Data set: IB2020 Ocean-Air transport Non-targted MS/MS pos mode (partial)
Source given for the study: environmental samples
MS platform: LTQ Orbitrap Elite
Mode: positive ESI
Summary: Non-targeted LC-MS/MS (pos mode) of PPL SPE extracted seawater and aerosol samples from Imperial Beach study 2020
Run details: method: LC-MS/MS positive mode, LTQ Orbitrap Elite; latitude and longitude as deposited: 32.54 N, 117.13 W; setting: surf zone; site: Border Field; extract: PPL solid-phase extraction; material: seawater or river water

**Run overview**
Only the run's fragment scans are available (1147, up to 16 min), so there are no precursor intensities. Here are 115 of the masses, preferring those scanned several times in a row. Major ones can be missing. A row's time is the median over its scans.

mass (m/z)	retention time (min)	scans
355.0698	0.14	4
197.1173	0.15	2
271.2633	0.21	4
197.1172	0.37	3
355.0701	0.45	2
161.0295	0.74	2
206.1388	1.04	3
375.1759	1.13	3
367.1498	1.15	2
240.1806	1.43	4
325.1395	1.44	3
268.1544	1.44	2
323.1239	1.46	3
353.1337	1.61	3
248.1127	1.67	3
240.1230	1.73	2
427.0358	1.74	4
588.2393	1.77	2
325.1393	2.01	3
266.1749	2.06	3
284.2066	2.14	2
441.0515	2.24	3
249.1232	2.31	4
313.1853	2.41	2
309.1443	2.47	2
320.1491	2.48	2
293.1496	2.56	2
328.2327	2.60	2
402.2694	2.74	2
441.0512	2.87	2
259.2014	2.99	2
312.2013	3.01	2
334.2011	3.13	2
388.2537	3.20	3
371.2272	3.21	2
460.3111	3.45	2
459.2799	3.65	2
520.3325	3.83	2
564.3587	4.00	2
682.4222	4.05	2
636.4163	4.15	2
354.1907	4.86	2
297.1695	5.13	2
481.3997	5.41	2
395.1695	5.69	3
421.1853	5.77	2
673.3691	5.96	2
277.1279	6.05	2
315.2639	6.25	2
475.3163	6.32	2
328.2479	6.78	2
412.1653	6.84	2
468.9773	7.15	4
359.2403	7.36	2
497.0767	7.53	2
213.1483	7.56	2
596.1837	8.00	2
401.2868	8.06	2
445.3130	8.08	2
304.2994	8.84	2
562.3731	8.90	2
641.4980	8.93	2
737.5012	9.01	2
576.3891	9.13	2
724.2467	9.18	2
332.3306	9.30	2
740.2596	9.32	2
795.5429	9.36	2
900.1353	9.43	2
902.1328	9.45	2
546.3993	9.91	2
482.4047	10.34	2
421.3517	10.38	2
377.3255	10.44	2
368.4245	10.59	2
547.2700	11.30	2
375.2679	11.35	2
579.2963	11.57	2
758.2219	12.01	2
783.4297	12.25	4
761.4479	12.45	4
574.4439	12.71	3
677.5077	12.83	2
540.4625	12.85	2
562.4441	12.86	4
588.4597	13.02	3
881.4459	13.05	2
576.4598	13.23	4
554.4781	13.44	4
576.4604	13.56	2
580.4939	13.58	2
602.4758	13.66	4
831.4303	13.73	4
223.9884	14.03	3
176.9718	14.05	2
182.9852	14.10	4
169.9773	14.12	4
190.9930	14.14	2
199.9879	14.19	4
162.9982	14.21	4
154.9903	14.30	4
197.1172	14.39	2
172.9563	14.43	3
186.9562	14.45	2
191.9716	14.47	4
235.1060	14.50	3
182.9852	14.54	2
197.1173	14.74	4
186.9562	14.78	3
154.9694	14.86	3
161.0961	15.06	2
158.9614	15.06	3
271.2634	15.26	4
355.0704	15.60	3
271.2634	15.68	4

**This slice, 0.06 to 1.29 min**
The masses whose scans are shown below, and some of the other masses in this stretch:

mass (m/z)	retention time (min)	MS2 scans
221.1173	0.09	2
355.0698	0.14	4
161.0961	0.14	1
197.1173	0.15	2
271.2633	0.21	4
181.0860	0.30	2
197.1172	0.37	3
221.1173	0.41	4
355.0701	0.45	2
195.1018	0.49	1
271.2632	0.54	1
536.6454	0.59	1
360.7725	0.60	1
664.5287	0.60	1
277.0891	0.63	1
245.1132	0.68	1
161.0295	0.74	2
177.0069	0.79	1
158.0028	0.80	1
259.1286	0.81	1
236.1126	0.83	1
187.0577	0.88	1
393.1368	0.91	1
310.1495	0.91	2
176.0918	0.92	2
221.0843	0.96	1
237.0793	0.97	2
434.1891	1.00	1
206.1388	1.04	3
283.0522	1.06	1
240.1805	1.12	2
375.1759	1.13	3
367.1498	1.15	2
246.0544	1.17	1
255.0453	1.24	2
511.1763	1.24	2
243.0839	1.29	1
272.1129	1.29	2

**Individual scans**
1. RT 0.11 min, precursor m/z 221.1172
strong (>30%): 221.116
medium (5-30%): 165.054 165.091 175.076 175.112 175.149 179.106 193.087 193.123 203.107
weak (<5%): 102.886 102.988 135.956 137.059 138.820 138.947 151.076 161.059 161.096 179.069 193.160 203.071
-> Ion C13H17O3+, likely [M+H]+ of C13H16O3; structure open. This scan alone may not settle the call. Confidence 0.71.
Peak formulas, by exact mass: m/z 137.059 C8H9O2+ (C5H8O lost); m/z 161.059 C10H9O2+ (C3H8O lost); m/z 161.096 C11H13O+ (C2H4O2 lost); m/z 165.054 C9H9O3+ (C4H8 lost); m/z 165.091 C10H13O2+ (C3H4O lost); m/z 175.112 C12H15O+ (CH2O2 lost); m/z 179.069 C10H11O3+ (C3H6 lost); m/z 179.106 C11H15O2+ (C2H2O lost); m/z 203.107 C13H15O2+ (H2O lost); m/z 221.116 C13H17O3+ precursor

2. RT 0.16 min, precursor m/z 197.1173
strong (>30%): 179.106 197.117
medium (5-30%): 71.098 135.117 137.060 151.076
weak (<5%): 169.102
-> [M+H]+ of C11H16O3, probably Loliolide, CC1(C)CC(O)CC2(C)OC(=O)C=C12. Confidence 0.78. Class: Benzofurans. This scan alone may not settle the call.
Peak formulas, by exact mass: m/z 135.117 C10H15+ (CH2O3 lost); m/z 137.060 C8H9O2+ (C3H8O lost); m/z 151.076 C9H11O2+ (C2H6O lost); m/z 179.106 C11H15O2+ (H2O lost); m/z 197.117 C11H17O3+ precursor
Possible structures for C11H16O3 [M+H]+ (probability): Loliolide, CC1(C)CC(O)CC2(C)OC(=O)C=C12: 78%; not listed: 22%

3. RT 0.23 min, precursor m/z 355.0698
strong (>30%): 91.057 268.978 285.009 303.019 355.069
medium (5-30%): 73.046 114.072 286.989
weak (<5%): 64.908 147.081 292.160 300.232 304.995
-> Likely siloxane background ion. This scan alone may not settle the call. Confidence 0.93.

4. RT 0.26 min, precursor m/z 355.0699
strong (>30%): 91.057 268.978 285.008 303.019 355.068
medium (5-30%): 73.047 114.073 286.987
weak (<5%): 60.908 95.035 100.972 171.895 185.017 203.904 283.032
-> Likely siloxane background ion. This scan alone may not settle the call. Confidence 0.93.

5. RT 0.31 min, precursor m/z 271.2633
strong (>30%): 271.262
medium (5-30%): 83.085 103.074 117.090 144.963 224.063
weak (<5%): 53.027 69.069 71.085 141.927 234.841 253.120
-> Ion C17H35O2+, likely [M+H]+ of C17H34O2; structure open. Confidence 0.90. Class: Fatty Acyls. This scan alone may not settle the call.
Peak formulas, by exact mass: m/z 69.069 C5H9+; m/z 71.085 C5H11+; m/z 83.085 C6H11+ (C11H24O2 lost); m/z 103.074 C5H11O2+ (C12H24 lost); m/z 117.090 C6H13O2+ (C11H22 lost); m/z 271.262 C17H35O2+ precursor
Possible structures for C17H34O2 [M+H]+ (probability): Methyl hexadecanoate, CCCCCCCCCCCCCCCC(=O)OC: 17%; not listed: 83%

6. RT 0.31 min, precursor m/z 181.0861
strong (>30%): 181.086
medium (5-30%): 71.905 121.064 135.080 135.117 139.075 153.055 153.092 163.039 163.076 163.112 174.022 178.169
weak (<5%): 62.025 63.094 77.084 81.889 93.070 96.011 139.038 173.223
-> Ion formula C10H13O3+; adduct and structure open. This scan alone may not settle the call.

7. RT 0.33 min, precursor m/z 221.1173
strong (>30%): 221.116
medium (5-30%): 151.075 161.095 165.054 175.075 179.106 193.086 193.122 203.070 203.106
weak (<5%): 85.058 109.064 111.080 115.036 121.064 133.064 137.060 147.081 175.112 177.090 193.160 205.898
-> Ion C13H17O3+, likely [M+H]+ of C13H16O3; structure open. Confidence 0.76.
Peak formulas, by exact mass: m/z 109.064 C7H9O+ (C6H8O2 lost); m/z 111.080 C7H11O+ (C6H6O2 lost); m/z 121.064 C8H9O+ (C5H8O2 lost); m/z 133.064 C9H9O+ (C4H8O2 lost); m/z 137.060 C8H9O2+ (C5H8O lost); m/z 147.081 C10H11O+ (C3H6O2 lost); m/z 151.075 C9H11O2+ (C4H6O lost); m/z 161.095 C11H13O+ (C2H4O2 lost); m/z 165.054 C9H9O3+ (C4H8 lost); m/z 175.075 C11H11O2+ (C2H6O lost); m/z 177.090 C11H13O2+ (C2H4O lost); m/z 179.106 C11H15O2+ (C2H2O lost); m/z 193.086 C11H13O3+ (C2H4 lost); m/z 193.122 C12H17O2+ (CO lost); m/z 203.106 C13H15O2+ (H2O lost); m/z 221.116 C13H17O3+ precursor

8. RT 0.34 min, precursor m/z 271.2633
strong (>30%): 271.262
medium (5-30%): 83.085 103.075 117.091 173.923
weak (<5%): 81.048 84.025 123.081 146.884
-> Ion C17H35O2+, likely [M+H]+ of C17H34O2; structure open. Confidence 0.72.
Peak formulas, by exact mass: m/z 83.085 C6H11+ (C11H24O2 lost); m/z 103.075 C5H11O2+ (C12H24 lost); m/z 117.091 C6H13O2+ (C11H22 lost); m/z 271.262 C17H35O2+ precursor
Possible structures for C17H34O2 [M+H]+ (probability): Ethyl pentadecanoate, CCCCCCCCCCCCCCC(=O)OCC: 20%; not listed: 80%

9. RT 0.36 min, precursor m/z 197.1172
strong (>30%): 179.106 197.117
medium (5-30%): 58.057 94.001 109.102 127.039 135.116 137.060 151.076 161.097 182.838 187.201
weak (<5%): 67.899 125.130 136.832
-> [M+H]+ of C11H16O3, probably Loliolide, CC1(C)CC(O)CC2(C)OC(=O)C=C12. Confidence 0.82. Class: Benzofurans. This scan alone may not settle the call.
Peak formulas, by exact mass: m/z 127.039 C6H7O3+ (C5H10 lost); m/z 135.116 C10H15+ (CH2O3 lost); m/z 137.060 C8H9O2+ (C3H8O lost); m/z 151.076 C9H11O2+ (C2H6O lost); m/z 179.106 C11H15O2+ (H2O lost); m/z 197.117 C11H17O3+ precursor
Possible structures for C11H16O3 [M+H]+ (probability): Loliolide, CC1(C)CC(O)CC2(C)OC(=O)C=C12: 82%; not listed: 18%

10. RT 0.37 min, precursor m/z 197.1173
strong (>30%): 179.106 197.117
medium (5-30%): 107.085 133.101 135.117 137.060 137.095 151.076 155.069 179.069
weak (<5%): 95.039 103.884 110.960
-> Tentatively Loliolide, CC1(C)CC(O)CC2(C)OC(=O)C=C12 (C11H16O3, [M+H]+). Confidence 0.59.
Peak formulas, by exact mass: m/z 107.085 C8H11+ (C3H6O3 lost); m/z 133.101 C10H13+ (CH2O2 + H2O lost); m/z 135.117 C10H15+ (CH2O3 lost); m/z 137.060 C8H9O2+ (C3H8O lost); m/z 137.095 C9H13O+ (C2H4O2 lost); m/z 151.076 C9H11O2+ (C2H6O lost); m/z 155.069 C8H11O3+ (C3H6 lost); m/z 179.106 C11H15O2+ (H2O lost); m/z 197.117 C11H17O3+ precursor
Possible structures for C11H16O3 [M+H]+ (probability): Loliolide, CC1(C)CC(O)CC2(C)OC(=O)C=C12: 59%; not listed: 41%

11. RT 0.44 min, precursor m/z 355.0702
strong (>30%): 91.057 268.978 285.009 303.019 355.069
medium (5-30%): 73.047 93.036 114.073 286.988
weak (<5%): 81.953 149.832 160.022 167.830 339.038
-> Likely siloxane background ion. Confidence 0.95.

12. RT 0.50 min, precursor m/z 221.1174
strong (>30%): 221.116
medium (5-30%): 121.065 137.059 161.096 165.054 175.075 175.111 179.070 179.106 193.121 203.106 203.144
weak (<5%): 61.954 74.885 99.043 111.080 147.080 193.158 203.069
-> Ion C13H17O3+, likely [M+H]+ of C13H16O3; structure open. Confidence 0.76.
Peak formulas, by exact mass: m/z 99.043 C5H7O2+ (C8H10O lost); m/z 111.080 C7H11O+ (C6H6O2 lost); m/z 121.065 C8H9O+ (C5H8O2 lost); m/z 137.059 C8H9O2+ (C5H8O lost); m/z 147.080 C10H11O+ (C3H6O2 lost); m/z 161.096 C11H13O+ (C2H4O2 lost); m/z 165.054 C9H9O3+ (C4H8 lost); m/z 175.075 C11H11O2+ (C2H6O lost); m/z 175.111 C12H15O+ (CH2O2 lost); m/z 179.070 C10H11O3+ (C3H6 lost); m/z 179.106 C11H15O2+ (C2H2O lost); m/z 193.121 C12H17O2+ (CO lost); m/z 203.106 C13H15O2+ (H2O lost); m/z 221.116 C13H17O3+ precursor

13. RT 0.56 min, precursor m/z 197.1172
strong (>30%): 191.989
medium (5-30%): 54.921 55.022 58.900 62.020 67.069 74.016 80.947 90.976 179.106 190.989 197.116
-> Ion formula C11H17O3+; adduct and structure open. This scan alone may not settle the call. Some main peaks are unassigned, so the spectrum may be mixed.

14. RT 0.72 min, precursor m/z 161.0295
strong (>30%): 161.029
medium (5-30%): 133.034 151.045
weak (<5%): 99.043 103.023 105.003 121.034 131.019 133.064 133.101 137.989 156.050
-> Probably not a sample metabolite as such: magnesium adduct ion, MgC4H9O5+. Confidence 0.55.

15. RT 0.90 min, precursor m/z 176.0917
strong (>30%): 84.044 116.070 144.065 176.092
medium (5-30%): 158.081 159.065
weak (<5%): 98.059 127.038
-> Tentatively dimethyl 2-aminopentanedioate, COC(=O)CCC(N)C(=O)OC (C7H13NO4, [M+H]+). Confidence 0.70. Class: Carboxylic acids and derivatives.
Peak formulas, by exact mass: m/z 84.044 C4H6NO+ (C3H8O3 lost); m/z 116.070 C5H10NO2+ (C2H4O2 lost); m/z 144.065 C6H10NO3+ (CH4O lost); m/z 158.081 C7H12NO3+ (H2O lost); m/z 159.065 C7H11O4+ (NH3 lost); m/z 176.092 C7H14NO4+ precursor
Possible structures for C7H13NO4 [M+H]+ (probability): dimethyl 2-aminopentanedioate, COC(=O)CCC(N)C(=O)OC: 70%; not listed: 30%

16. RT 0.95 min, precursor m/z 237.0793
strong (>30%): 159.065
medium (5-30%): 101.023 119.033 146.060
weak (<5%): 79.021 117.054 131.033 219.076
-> Formula candidates: C9H17O5S+, score 0.42. By mass alone: 159.065 C7H11O4+, 119.033 C4H7O4+, 101.023 C4H5O3+.

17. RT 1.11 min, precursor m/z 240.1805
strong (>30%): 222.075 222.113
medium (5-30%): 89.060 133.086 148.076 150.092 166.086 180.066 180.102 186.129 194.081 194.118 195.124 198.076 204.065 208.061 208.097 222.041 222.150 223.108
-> Ion formula C10H26NO5+; adduct and structure open. This scan alone may not settle the call.

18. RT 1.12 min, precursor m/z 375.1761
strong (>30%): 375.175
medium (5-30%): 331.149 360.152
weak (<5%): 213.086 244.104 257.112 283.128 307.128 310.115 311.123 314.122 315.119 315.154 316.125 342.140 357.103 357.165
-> Formula candidates: C16H27N2O8+, score 0.88. Top candidate: [M+H]+ of C16H26N2O8. If C16H27N2O8+: fragments: 331.149 C14H23N2O7+, 314.122 C14H20NO7+, 311.123 C14H19N2O6+, 307.128 C15H19N2O5+, 283.128 C13H19N2O5+, 257.112 C11H17N2O5+, 213.086 C9H13N2O4+.

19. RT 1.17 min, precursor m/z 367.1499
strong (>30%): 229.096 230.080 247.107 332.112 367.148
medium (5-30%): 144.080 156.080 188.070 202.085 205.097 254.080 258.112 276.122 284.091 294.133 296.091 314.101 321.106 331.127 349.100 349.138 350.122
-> Tentatively Tryptophan 2-C-mannoside, NC(Cc1c(C2OC(CO)C(O)C(O)C2O)[nH]c2ccccc12)C(=O)O (C17H22N2O7, [M+H]+). Confidence 0.60.
Peak formulas, by exact mass: m/z 144.080 C10H10N+; m/z 156.080 C11H10N+; m/z 188.070 C11H10NO2+ (C6H13NO5 lost); m/z 202.085 C12H12NO2+ (C5H11NO5 lost); m/z 205.097 C11H13N2O2+ (C6H10O5 lost); m/z 229.096 C13H13N2O2+ (C4H10O5 lost); m/z 230.080 C13H12NO3+ (C4H11NO4 lost); m/z 247.107 C13H15N2O3+ (C4H8O4 lost); m/z 254.080 C15H12NO3+; m/z 258.112 C15H16NO3+ (C2H7NO4 lost); m/z 276.122 C15H18NO4+ (C2H5NO3 lost); m/z 284.091 C16H14NO4+; m/z 294.133 C15H20NO5+ (C2H3NO2 lost); m/z 296.091 C17H14NO4+; m/z 314.101 C17H16NO5+ (2 H2O + NH3 lost); m/z 321.106 C15H17N2O6+ (C2H6O lost); m/z 331.127 C17H19N2O5+ (2 H2O lost); m/z 332.112 C17H18NO6+ (H2O + NH3 lost); m/z 349.138 C17H21N2O6+ (H2O lost); m/z 350.122 C17H20NO7+ (NH3 lost); m/z 367.148 C17H23N2O7+ precursor
Possible structures for C17H22N2O7 [M+H]+ (probability): Tryptophan 2-C-mannoside, NC(Cc1c(C2OC(CO)C(O)C(O)C2O)[nH]c2ccccc12)C(=O)O: 60%; O=C(O)C1Cc2c([nH]c3ccccc23)C(C(O)C(O)C(O)C(O)CO)N1: 10%; 1-beta-D-Glucopyranosyl-L-tryptophan, NC(Cc1cn(C2OC(CO)C(O)C(O)C2O)c2ccccc12)C(=O)O: 6%; not listed: 24%

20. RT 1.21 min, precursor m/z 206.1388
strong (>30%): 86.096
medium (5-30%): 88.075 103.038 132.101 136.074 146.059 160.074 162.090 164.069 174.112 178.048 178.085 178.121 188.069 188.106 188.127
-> Ion C9H20NO4+, likely [M+H]+ of C9H19NO4; structure open. Confidence 0.72.
Peak formulas, by exact mass: m/z 86.096 C5H12N+ (C4H8O4 lost); m/z 88.075 C4H10NO+ (C5H10O3 lost); m/z 103.038 C4H7O3+ (C5H13NO lost); m/z 132.101 C6H14NO2+ (C3H6O2 lost); m/z 136.074 C8H10NO+; m/z 174.112 C8H16NO3+ (CH4O lost); m/z 188.127 C9H18NO3+ (H2O lost)

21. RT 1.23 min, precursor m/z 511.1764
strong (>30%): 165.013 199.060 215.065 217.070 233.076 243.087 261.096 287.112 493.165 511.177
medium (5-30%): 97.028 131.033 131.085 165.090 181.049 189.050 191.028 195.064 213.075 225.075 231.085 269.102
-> Precursor loses H2O to 493.165. By mass alone: 165.090 C10H13O2+, 131.033 C5H7O4+, 97.028 C5H5O2+.

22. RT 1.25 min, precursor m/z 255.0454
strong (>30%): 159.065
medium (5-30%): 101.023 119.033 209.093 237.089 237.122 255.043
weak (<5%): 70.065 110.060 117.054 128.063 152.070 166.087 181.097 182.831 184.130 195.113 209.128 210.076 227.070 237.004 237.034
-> By mass alone: 159.065 C7H11O4+, 119.033 C4H7O4+, 101.023 C4H5O3+.

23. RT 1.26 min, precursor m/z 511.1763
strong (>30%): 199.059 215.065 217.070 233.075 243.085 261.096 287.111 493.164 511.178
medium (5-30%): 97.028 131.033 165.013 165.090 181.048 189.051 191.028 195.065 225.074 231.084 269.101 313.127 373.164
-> Precursor ion composition C19H22F3N10O4+; no structure assigned.
Peak formulas, by exact mass: m/z 97.028 C5H5O2+; m/z 131.033 C5H7O4+; m/z 181.048 C9H9O4+; m/z 493.164 C19H20F3N10O3+ (H2O lost); m/z 511.178 C19H22F3N10O4+ precursor

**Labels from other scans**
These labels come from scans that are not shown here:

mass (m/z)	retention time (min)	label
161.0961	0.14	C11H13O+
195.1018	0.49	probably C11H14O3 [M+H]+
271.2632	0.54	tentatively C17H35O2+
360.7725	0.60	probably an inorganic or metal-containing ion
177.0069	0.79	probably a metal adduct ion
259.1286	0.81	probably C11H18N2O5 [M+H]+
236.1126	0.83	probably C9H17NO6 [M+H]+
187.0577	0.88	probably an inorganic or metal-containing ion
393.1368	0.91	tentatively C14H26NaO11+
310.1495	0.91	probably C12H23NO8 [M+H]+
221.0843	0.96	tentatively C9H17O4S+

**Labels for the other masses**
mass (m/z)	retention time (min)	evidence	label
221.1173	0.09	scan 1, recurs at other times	probably C13H16O3 [M+H]+ (perhaps background, or a peak's tail)
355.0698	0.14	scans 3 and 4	probably a siloxane background ion
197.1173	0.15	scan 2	likely Loliolide, C11H16O3 [M+H]+
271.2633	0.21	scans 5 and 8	probably C17H34O2 [M+H]+
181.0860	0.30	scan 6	probably C10H13O3+
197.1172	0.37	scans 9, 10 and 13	likely Loliolide, C11H16O3 [M+H]+
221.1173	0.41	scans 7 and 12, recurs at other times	probably C13H16O3 [M+H]+ (perhaps background, or a peak's tail)
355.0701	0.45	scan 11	probably a siloxane background ion
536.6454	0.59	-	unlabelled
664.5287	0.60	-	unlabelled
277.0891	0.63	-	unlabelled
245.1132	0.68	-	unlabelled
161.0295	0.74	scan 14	probably a magnesium adduct ion
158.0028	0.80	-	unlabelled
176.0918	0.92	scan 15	tentatively dimethyl 2-aminopentanedioate, C7H13NO4 [M+H]+
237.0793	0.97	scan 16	unlabelled
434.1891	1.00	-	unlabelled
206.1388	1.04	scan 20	probably C9H19NO4 [M+H]+
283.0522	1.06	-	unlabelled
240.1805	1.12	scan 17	probably C10H26NO5+
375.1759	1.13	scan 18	unlabelled
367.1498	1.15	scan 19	tentatively Tryptophan 2-C-mannoside, C17H22N2O7 [M+H]+
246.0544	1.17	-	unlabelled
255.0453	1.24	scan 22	unlabelled
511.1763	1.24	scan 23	C19H22F3N10O4+
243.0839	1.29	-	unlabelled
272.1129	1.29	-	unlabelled